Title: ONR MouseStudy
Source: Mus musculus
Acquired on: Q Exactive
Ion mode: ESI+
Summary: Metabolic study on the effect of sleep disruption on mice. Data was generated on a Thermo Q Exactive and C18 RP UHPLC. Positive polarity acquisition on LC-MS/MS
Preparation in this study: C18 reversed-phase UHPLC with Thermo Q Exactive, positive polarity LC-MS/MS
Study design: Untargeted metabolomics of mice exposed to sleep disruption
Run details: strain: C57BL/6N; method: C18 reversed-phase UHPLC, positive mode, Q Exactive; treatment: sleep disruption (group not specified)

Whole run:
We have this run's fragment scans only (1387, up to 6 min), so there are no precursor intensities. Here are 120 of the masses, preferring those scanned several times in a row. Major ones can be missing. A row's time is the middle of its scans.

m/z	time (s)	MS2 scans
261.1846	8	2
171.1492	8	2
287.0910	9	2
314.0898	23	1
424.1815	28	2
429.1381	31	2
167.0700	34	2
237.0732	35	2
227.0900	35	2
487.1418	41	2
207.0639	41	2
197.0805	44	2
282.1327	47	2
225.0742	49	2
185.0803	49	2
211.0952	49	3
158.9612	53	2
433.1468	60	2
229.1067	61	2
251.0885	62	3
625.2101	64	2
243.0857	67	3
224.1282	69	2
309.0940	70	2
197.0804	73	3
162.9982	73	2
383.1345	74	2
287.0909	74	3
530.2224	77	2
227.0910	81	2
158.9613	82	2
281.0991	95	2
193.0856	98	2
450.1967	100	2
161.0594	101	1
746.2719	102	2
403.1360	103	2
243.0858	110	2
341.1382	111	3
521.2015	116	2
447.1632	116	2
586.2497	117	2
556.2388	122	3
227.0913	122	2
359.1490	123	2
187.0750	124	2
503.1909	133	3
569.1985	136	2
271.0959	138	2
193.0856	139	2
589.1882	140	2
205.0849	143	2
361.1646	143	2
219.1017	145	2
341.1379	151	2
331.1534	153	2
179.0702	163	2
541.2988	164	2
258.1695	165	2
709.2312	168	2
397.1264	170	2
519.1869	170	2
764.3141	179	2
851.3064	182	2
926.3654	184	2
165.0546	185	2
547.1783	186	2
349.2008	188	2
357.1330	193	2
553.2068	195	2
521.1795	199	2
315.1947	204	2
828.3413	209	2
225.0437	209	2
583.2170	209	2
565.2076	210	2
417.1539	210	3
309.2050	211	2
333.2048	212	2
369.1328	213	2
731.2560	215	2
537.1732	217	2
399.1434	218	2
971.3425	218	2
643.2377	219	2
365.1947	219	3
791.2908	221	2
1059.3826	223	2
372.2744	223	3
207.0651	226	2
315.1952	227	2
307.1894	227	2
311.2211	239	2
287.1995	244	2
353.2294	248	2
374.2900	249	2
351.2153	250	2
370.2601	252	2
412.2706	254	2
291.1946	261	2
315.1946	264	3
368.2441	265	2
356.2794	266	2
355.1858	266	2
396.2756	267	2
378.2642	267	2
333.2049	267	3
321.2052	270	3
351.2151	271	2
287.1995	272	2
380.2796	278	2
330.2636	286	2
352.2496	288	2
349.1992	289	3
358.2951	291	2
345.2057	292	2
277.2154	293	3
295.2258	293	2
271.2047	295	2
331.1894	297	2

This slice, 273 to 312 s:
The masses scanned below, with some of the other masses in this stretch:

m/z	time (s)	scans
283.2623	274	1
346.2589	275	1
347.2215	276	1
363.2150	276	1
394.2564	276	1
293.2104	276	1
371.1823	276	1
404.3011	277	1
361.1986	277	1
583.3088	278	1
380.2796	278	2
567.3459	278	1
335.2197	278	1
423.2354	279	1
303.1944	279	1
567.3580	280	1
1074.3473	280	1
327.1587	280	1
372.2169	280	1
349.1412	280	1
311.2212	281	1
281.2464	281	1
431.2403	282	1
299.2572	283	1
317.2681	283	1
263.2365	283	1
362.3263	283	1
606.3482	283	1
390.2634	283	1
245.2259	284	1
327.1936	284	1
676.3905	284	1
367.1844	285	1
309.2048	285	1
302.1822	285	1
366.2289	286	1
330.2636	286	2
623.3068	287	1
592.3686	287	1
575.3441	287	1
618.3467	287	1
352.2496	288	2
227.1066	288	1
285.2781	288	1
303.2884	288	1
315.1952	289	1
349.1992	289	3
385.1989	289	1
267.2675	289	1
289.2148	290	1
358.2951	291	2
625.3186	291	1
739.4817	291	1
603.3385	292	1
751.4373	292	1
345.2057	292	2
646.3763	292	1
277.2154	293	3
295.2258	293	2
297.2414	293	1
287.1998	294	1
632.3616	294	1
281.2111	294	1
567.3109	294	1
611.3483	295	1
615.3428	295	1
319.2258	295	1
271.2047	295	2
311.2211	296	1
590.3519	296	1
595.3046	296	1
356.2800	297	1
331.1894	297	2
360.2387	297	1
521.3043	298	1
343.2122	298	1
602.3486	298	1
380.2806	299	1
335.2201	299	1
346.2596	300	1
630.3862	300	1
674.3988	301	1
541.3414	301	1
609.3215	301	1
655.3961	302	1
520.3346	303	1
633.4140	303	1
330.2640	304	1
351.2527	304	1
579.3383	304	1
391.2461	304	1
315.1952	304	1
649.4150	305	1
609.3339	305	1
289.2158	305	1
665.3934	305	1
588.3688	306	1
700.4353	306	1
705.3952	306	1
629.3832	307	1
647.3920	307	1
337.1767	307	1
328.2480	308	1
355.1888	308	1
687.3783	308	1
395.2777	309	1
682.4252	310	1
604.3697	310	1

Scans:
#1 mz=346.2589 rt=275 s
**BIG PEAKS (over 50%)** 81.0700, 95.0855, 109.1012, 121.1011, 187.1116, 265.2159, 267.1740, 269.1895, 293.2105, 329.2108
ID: Likely formula C18H32O5 ([M+NH4]+, ion C18H36NO5+). Estimated probability 0.93.

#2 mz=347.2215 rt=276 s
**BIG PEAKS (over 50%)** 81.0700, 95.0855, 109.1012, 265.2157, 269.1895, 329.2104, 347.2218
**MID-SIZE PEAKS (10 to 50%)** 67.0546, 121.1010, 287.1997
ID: Likely formula C21H30O4 ([M+H]+, ion C21H31O4+). Estimated probability 0.85.
Ranked candidates for C21H30O4 [M+H]+:
Methyl 7,15-dihydroxydehydroabietate, COC(=O)C1(C)CCCC2(C)c3ccc(C(C)(C)O)cc3C(O)CC12 (44%)
other (56%)

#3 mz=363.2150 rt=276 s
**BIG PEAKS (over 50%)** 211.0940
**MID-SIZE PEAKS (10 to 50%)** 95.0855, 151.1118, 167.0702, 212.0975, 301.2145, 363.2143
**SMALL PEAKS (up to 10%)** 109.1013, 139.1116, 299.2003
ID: Ion formula probably C21H31O5+. The call may need more than this one scan. Much of the strong signal is not assigned to this ion.

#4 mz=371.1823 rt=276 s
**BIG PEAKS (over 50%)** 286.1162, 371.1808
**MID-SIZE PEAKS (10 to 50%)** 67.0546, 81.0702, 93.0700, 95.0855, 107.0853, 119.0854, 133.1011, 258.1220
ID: The ion is C20H28NaO5+. This ion alone may not settle the call. Estimated probability 0.91.

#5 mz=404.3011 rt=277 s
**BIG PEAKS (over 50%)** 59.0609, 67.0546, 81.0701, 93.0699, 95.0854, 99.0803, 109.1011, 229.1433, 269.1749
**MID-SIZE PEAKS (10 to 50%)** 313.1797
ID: Likely formula C21H38O6 ([M+NH4]+, ion C21H42NO6+). Estimated probability 0.96.

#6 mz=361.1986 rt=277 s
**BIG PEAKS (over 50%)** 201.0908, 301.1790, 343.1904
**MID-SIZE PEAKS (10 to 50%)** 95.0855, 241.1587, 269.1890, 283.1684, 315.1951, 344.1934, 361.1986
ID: Likely formula C21H28O5 ([M+H]+, ion C21H29O5+). Estimated probability 0.95. Class: Prenol lipids.
Ranked candidates for C21H28O5 [M+H]+:
COC(=O)C1(C)CCCC2(C)c3ccc(C(C)(C)OO)cc3C(=O)CC12 (7%)
COC(=O)C1(C)CCCC2(C)c3cc(OC)cc(CCO)c3C(=O)CC12 (5%)
other (88%)

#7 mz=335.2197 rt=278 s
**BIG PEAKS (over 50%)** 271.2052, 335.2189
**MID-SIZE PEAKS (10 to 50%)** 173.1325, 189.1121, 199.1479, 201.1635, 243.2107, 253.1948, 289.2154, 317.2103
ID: C20H30O4, [M+H]+: C=CC1(C)CC(O)C2(CCC3C(C)(C(=O)O)CCCC3(C)C2=O)C1 or an isomer (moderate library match). Class: Organic oxygen compounds / Organooxygen compounds.

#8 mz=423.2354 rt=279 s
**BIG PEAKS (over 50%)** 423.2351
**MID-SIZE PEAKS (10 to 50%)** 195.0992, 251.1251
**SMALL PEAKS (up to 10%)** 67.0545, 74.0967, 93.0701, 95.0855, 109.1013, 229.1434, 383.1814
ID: Assigned ions: 251.1251 C12H20NaO4+, 195.0992 C9H16NaO3+. Likely formula C21H36O7 ([M+Na]+, ion C21H36NaO7+). Estimated probability 0.80.

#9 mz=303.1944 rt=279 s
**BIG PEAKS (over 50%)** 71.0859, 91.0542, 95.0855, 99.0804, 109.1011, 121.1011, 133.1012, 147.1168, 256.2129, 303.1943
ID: The ion is C19H27O3+. Estimated probability 0.99.

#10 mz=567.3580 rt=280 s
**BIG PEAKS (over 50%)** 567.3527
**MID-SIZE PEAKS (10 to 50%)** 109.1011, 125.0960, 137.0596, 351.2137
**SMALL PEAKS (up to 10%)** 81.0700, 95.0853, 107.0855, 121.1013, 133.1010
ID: By mass alone: 133.1010 C10H13+, 109.1011 C8H13+, 107.0855 C8H11+, 95.0853 C7H11+, 81.0700 C6H9+.

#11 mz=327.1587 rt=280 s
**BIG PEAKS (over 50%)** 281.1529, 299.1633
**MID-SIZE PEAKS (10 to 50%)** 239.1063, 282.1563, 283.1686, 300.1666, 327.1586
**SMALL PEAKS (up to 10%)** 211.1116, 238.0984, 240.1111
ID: The ion is C20H23O4+. Estimated probability 1.00.

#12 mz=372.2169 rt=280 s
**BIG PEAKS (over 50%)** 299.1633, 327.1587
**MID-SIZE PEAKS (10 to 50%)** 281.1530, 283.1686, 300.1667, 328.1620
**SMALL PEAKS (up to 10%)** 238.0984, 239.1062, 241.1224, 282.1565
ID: Mass differences fit C2H7N to 327.1587, C3H9NO2 to 281.1530. Fragments: 327.1587 C20H23O4+, 299.1633 C19H23O3+, 283.1686 C19H23O2+, 281.1530 C19H21O2+. Ion formula probably C22H30NO4+. Estimated probability 0.66.

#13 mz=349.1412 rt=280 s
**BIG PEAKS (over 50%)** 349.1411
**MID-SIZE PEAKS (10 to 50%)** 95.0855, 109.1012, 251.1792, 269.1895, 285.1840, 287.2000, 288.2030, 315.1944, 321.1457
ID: The ion is C20H22NaO4+. This ion alone may not settle the call. Estimated probability 0.98.

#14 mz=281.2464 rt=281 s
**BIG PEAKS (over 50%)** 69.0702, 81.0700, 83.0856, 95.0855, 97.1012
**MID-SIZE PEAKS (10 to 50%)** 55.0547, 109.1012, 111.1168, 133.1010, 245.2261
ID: Fragment formulas: 97.1012 C7H13+, 83.0856 C6H11+, 69.0702 C5H9+. The ion is C18H33O2+. Estimated probability 1.00. Class: Fatty Acyls.

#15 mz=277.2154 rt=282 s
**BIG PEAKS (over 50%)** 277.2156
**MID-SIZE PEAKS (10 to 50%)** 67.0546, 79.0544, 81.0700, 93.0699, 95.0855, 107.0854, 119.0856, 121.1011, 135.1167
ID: The ion is C18H29O2+. Estimated probability 1.00. Class: Fatty Acyls.

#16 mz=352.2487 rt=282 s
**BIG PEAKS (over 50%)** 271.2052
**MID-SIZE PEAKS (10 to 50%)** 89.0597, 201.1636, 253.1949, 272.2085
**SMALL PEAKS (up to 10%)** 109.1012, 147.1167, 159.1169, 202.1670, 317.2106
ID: Likely formula C20H30O4 ([M+NH4]+, ion C20H34NO4+). Estimated probability 0.97.
Ranked candidates for C20H30O4 [M+NH4]+:
CC12CCC3(C1)C(=O)CC1C(C)(C(=O)O)CCCC1(C)C3C(O)C2 (6%)
CC12CCOC1C1C(=O)CC3C(C)(C(=O)O)CCCC3(C)C1CC2 (5%)
other (89%)

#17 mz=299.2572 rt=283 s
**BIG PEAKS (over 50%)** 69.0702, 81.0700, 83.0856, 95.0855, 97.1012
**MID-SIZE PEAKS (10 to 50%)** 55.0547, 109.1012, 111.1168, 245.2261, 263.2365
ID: The ion is C18H35O3+. Estimated probability 1.00.

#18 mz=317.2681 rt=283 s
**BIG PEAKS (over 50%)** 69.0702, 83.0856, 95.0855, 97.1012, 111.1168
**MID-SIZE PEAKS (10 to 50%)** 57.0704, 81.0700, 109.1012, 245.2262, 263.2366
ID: Mass differences fit 3 H2O to 263.2366. Likely 9,10-Dihydroxystearic acid, CCCCCCCCC(O)C(O)CCCCCCCC(=O)O or a close isomer (C18H36O4, [M+H]+). Estimated probability 0.83. Class: Fatty Acyls.

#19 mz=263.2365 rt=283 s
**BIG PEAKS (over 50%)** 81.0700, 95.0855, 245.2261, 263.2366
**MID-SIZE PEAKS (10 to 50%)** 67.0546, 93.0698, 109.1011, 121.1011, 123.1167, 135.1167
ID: The ion is C18H31O+. Estimated probability 1.00. Class: Fatty Acyls.

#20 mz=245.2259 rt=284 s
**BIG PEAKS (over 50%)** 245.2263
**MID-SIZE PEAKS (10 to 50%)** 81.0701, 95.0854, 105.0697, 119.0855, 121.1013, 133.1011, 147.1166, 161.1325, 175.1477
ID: The ion is C18H29+. Estimated probability 1.00.

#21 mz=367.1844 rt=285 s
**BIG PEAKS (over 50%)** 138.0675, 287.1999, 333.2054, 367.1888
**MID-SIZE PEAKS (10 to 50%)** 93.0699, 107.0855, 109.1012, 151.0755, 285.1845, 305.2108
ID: By mass alone: 109.1012 C8H13+, 107.0855 C8H11+, 93.0699 C7H9+.

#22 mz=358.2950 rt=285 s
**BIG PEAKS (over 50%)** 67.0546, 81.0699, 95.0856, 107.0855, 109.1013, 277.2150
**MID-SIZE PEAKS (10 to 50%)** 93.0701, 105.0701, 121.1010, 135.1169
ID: The ion is C20H40NO4+. Estimated probability 0.97.

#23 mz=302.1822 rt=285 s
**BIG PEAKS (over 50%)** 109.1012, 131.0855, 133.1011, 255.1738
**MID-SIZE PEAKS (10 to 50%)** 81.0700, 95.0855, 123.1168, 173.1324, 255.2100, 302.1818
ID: Ion formula probably C19H25O3+. What was isolated is the M+1 isotope of that ion. Estimated probability 0.75.

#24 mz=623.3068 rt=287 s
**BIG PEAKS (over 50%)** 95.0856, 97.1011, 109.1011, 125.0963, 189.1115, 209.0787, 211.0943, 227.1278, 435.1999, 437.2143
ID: Ion formula probably C30H48NaO12+. Estimated probability 0.58.

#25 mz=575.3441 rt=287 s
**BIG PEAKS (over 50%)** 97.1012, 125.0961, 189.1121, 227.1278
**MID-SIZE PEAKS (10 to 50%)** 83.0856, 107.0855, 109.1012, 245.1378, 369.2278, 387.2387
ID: Ion formula probably C29H51O11+.

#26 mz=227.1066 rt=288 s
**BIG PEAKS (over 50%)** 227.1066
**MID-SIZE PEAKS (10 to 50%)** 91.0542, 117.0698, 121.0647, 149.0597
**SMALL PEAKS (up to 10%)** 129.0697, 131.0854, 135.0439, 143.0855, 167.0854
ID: Assigned product ions: 149.0597 C9H9O2+, 117.0698 C9H9+. The ion is C15H15O2+. Estimated probability 1.00.

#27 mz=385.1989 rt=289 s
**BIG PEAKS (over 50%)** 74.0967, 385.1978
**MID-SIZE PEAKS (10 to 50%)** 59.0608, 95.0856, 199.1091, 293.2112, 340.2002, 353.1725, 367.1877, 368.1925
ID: Mass differences fit H2O to 367.1877, CH4O to 353.1725. By mass alone: 95.0856 C7H11+, 74.0967 C4H12N+, 59.0608 C2H7N2+.

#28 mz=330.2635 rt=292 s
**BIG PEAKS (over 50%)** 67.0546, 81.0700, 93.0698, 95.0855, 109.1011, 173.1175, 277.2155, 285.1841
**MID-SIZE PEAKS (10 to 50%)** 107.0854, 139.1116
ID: Likely formula C18H32O4 ([M+NH4]+, ion C18H36NO4+). Estimated probability 0.97.

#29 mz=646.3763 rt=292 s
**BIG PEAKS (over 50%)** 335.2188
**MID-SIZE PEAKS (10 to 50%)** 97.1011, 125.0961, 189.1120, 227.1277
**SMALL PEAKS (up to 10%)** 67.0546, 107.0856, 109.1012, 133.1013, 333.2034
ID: By mass alone: 133.1013 C10H13+, 125.0961 C8H13O+, 109.1012 C8H13+, 107.0856 C8H11+, 97.1011 C7H13+. Candidate ion formulas, none certain: C30H57NNaO12+ 0.17.

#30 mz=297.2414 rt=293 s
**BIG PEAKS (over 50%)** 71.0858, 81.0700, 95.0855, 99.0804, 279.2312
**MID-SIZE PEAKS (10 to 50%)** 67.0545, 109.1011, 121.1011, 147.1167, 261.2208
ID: The ion is C18H33O3+. Estimated probability 1.00.

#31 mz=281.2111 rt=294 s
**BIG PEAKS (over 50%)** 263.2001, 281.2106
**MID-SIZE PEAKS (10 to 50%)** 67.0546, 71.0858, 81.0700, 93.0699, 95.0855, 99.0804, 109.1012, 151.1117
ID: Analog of FA 18:3;O; mass difference -14.0157, -CH2. That gives C17H28O3 ([M+H]+). Likely change: one CH2 fewer (demethylated form or lower homolog). The scaffold is a hypothesis.

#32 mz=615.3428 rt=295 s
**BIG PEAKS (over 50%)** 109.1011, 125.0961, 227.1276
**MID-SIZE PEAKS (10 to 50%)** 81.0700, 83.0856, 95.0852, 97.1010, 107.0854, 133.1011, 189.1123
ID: By mass alone: 125.0961 C8H13O+, 109.1011 C8H13+, 107.0854 C8H11+, 97.1010 C7H13+, 83.0856 C6H11+. Candidate ion formulas, none certain: C35H52O7P+ 0.30.

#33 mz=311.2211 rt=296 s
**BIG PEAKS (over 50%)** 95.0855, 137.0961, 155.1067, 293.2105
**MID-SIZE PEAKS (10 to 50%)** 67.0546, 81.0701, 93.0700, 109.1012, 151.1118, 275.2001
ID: The ion is C18H31O4+. Estimated probability 1.00.

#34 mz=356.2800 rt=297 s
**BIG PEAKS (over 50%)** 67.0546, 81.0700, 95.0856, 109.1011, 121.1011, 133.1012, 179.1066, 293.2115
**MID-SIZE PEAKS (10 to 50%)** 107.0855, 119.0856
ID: Fragment formulas: 293.2115 C18H29O3+, 179.1066 C11H15O2+, 95.0856 C7H11+, 81.0700 C6H9+. Likely formula C20H34O4 ([M+NH4]+, ion C20H38NO4+). Estimated probability 0.94.

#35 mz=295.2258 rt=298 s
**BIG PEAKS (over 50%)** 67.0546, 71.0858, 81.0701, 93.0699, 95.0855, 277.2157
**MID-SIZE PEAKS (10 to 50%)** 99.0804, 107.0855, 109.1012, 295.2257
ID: Peaks explained: 277.2157 C18H29O2+, 81.0701 C6H9+, 71.0858 C5H11+. The ion is C18H31O3+. Estimated probability 1.00.

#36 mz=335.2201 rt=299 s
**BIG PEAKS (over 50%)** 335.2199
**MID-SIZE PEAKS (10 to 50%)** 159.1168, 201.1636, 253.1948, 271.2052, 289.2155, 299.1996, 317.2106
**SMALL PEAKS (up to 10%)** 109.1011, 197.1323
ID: The ion is C20H31O4+. Estimated probability 1.00.

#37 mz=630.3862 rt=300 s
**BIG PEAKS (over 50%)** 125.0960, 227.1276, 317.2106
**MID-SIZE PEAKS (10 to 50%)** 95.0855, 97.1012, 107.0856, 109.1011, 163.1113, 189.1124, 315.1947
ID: Ion formula probably C32H56NO11+. This scan alone may not settle the call. Estimated probability 0.74.

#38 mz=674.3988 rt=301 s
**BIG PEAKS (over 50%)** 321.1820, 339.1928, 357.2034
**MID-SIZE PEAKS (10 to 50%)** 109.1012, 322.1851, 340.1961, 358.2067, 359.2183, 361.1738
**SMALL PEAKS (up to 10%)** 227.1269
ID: By mass alone: 109.1012 C8H13+.

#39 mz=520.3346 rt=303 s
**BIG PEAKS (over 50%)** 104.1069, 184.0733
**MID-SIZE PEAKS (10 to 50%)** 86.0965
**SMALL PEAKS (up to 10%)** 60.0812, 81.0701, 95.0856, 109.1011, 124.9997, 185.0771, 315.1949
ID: By mass alone: 104.1069 C5H14NO+, 95.0856 C7H11+, 86.0965 C5H12N+. Often a marker: 104.1069 (choline); isomers are possible.

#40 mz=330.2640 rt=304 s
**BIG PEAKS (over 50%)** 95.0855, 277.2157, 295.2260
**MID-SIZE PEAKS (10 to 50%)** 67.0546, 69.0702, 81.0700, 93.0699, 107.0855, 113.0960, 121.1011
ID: [M+NH4]+ of C18H32O4; a weak lead is CCCCCC1OC1CC1OC1CCCCCCCC(=O)O or something close to it. Estimated probability 0.52.
Ranked candidates for C18H32O4 [M+NH4]+:
CCCCCC1OC1CC1OC1CCCCCCCC(=O)O (41%)
other (59%)

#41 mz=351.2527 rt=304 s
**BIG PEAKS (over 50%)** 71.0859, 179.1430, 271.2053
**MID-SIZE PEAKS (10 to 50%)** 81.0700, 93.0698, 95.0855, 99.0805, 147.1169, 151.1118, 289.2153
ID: The ion is C21H35O4+. Estimated probability 1.00.

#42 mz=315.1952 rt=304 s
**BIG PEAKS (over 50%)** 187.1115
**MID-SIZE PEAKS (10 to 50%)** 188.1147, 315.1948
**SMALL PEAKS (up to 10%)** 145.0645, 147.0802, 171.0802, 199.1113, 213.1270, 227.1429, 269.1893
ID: Fragment formulas: 269.1893 C19H25O+, 227.1429 C16H19O+, 199.1113 C14H15O+, 187.1115 C13H15O+. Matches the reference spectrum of 1,4a-dimethyl-9-oxo-7-propan-2-yl-3,4,10,10a-tetrahydro-2H-phenanthrene-1-carboxylic acid. Formula C20H26O3, ion [M+H]+, structure CC(C)c1ccc2c(c1)C(=O)CC1C(C)(C(=O)O)CCCC21C.

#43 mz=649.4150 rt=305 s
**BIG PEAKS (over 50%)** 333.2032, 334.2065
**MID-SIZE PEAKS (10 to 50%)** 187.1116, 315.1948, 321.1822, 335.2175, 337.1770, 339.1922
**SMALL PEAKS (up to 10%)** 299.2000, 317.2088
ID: Unknown.

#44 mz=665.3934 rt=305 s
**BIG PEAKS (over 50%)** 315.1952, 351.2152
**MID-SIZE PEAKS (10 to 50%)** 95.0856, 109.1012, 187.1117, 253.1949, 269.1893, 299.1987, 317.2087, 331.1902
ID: By mass alone: 109.1012 C8H13+, 95.0856 C7H11+.

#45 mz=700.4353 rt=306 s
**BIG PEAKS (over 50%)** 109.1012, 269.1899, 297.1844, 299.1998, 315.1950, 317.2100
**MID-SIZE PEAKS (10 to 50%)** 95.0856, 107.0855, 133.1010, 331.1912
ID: By mass alone: 133.1010 C10H13+, 109.1012 C8H13+, 107.0855 C8H11+, 95.0856 C7H11+. Candidate ion formulas, none certain: C47H58NO4+ 0.28.

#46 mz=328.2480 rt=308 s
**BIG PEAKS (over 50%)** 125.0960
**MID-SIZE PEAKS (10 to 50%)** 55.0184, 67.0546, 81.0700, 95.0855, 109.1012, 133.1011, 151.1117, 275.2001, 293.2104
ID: Likely formula C18H30O4 ([M+NH4]+, ion C18H34NO4+). Estimated probability 0.97. Class: Fatty Acyls.

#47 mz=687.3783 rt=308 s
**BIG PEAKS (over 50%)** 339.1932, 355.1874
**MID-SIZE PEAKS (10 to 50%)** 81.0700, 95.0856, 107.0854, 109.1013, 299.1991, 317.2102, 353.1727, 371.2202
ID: By mass alone: 109.1013 C8H13+, 107.0854 C8H11+, 95.0856 C7H11+, 81.0700 C6H9+.

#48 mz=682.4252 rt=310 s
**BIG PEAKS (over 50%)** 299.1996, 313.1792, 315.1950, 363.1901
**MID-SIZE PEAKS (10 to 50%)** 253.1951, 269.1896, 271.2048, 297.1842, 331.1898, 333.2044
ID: Fragment formulas: 315.1950 C20H27O3+, 313.1792 C20H25O3+. Ion formula probably C40H60NO8+. Estimated probability 0.79.

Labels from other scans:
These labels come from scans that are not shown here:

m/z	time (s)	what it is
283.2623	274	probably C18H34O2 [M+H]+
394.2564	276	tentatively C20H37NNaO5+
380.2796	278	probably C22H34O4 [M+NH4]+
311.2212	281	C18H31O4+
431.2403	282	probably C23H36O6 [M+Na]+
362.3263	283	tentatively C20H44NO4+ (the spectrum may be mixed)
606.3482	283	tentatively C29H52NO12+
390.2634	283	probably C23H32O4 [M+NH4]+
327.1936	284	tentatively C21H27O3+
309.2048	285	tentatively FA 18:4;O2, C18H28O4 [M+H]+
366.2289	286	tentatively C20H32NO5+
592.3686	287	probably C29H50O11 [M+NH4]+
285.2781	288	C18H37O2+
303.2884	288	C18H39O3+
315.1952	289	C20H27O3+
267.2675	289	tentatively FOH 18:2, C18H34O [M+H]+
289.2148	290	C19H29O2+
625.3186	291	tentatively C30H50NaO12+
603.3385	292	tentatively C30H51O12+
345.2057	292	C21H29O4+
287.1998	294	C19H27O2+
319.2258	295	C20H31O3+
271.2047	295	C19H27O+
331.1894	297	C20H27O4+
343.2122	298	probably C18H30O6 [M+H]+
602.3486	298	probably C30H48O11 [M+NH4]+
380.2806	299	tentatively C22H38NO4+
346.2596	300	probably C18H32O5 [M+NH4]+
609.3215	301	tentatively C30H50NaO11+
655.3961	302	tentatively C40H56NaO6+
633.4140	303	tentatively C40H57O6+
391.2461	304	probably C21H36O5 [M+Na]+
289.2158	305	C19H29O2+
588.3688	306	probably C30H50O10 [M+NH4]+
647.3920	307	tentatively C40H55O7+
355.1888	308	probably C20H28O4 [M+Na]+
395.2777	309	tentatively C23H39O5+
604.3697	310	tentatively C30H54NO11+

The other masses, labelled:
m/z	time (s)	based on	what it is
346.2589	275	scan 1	probably C18H32O5 [M+NH4]+
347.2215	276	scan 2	probably C21H30O4 [M+H]+
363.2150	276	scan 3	tentatively C21H31O5+ (the spectrum may be mixed)
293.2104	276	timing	probably [M+H-2H2O]+ of the molecule that gives 346.2589 (C18H32O5)
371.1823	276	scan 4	probably C20H28NaO5+
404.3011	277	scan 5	probably C21H38O6 [M+NH4]+
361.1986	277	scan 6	probably C21H28O5 [M+H]+
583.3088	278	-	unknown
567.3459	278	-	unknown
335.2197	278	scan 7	tentatively C=CC1(C)CC(O)C2(CCC3C(C)(C(=O)O)CCCC3(C)C2=O)C1 or an isomer, C20H30O4 [M+H]+
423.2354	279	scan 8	probably C21H36O7 [M+Na]+
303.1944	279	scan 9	C19H27O3+
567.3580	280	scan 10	unknown
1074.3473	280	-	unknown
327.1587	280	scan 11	C20H23O4+
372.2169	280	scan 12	tentatively C22H30NO4+
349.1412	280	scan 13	probably C20H22NaO4+
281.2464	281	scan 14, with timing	probably [M+H-2H2O]+ of the molecule that gives 317.2681 (likely 9,10-Dihydroxystearic acid or an isomer)
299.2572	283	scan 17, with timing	probably [M+H-H2O]+ of the molecule that gives 317.2681 (likely 9,10-Dihydroxystearic acid or an isomer)
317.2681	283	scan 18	likely 9,10-Dihydroxystearic acid or an isomer, C18H36O4 [M+H]+
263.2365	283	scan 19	C18H31O+
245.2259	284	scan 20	C18H29+
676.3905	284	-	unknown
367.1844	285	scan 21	unknown
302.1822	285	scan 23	perhaps an isotope peak of C19H25O3+
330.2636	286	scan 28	probably C18H32O4 [M+NH4]+
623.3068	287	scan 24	tentatively C30H48NaO12+
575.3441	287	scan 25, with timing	probably [M+H]+ of the molecule that gives 592.3686 (C29H50O11)
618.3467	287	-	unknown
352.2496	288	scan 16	probably C20H30O4 [M+NH4]+
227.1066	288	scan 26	C15H15O2+
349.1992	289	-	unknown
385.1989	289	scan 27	unknown
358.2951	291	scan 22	C20H40NO4+
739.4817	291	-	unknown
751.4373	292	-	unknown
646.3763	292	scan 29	unknown
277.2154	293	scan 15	C18H29O2+
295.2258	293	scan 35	C18H31O3+
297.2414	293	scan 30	C18H33O3+
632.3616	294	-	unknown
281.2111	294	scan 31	probably C17H28O3 [M+H]+
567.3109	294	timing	probably [M+H-H2O]+ of the molecule that gives 602.3486 (C30H48O11)
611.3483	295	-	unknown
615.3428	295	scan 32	unknown
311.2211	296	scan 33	C18H31O4+
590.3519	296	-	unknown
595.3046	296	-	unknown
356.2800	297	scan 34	probably C20H34O4 [M+NH4]+
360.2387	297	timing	probably [M+NH4]+ of the molecule that gives 343.2122 (C18H30O6)
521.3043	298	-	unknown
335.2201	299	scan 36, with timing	C20H31O4+, though it may just be [M+Na]+ of the molecule that gives 330.2640 (tentatively CCCCCC1OC1CC1OC1CCCCCCCC(=O)O or an isomer)
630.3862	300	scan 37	tentatively C32H56NO11+
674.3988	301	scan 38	unknown
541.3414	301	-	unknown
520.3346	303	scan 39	unknown
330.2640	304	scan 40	tentatively CCCCCC1OC1CC1OC1CCCCCCCC(=O)O or an isomer, C18H32O4 [M+NH4]+
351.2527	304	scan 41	C21H35O4+
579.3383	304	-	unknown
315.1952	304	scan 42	putatively 1,4a-dimethyl-9-oxo-7-propan-2-yl-3,4,10,10a-tetrahydro-2H-phenanthrene-1-carboxylic acid, C20H26O3 [M+H]+
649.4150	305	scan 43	unknown
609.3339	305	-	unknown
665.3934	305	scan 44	unknown
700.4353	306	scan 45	unknown
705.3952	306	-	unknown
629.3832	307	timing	probably [2M+H]+ of the molecule that gives 315.1952 (C20H26O3)
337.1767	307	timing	probably [M+Na]+ of the molecule that gives 315.1952 (C20H26O3)
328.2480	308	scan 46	probably C18H30O4 [M+NH4]+
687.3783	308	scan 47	unknown
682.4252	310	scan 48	tentatively C40H60NO8+

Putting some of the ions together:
- At 275 s, 2 masses probably come from one molecule, C18H32O5: 346.2589 [M+NH4]+ and 293.2104 [M+H-2H2O]+.
- At 283 s, 3 masses probably come from one molecule, likely 9,10-Dihydroxystearic acid or an isomer (C18H36O4): 317.2681 [M+H]+, 299.2572 [M+H-H2O]+ and 281.2464 [M+H-2H2O]+.
- At 287 s, 2 masses probably come from one molecule, C29H50O11: 592.3686 [M+NH4]+ and 575.3441 [M+H]+.
- At 298 s, 2 masses probably come from one molecule, C18H30O6: 343.2122 [M+H]+ and 360.2387 [M+NH4]+.
- At 298 s, 2 masses probably come from one molecule, C30H48O11: 602.3486 [M+NH4]+ and 567.3109 [M+H-H2O]+.
- At 304 s, 3 masses probably come from one molecule, putatively 1,4a-dimethyl-9-oxo-7-propan-2-yl-3,4,10,10a-tetrahydro-2H-phenanthrene-1-carboxylic acid (C20H26O3): 315.1952 [M+H]+, 337.1767 [M+Na]+ and 629.3832 [2M+H]+.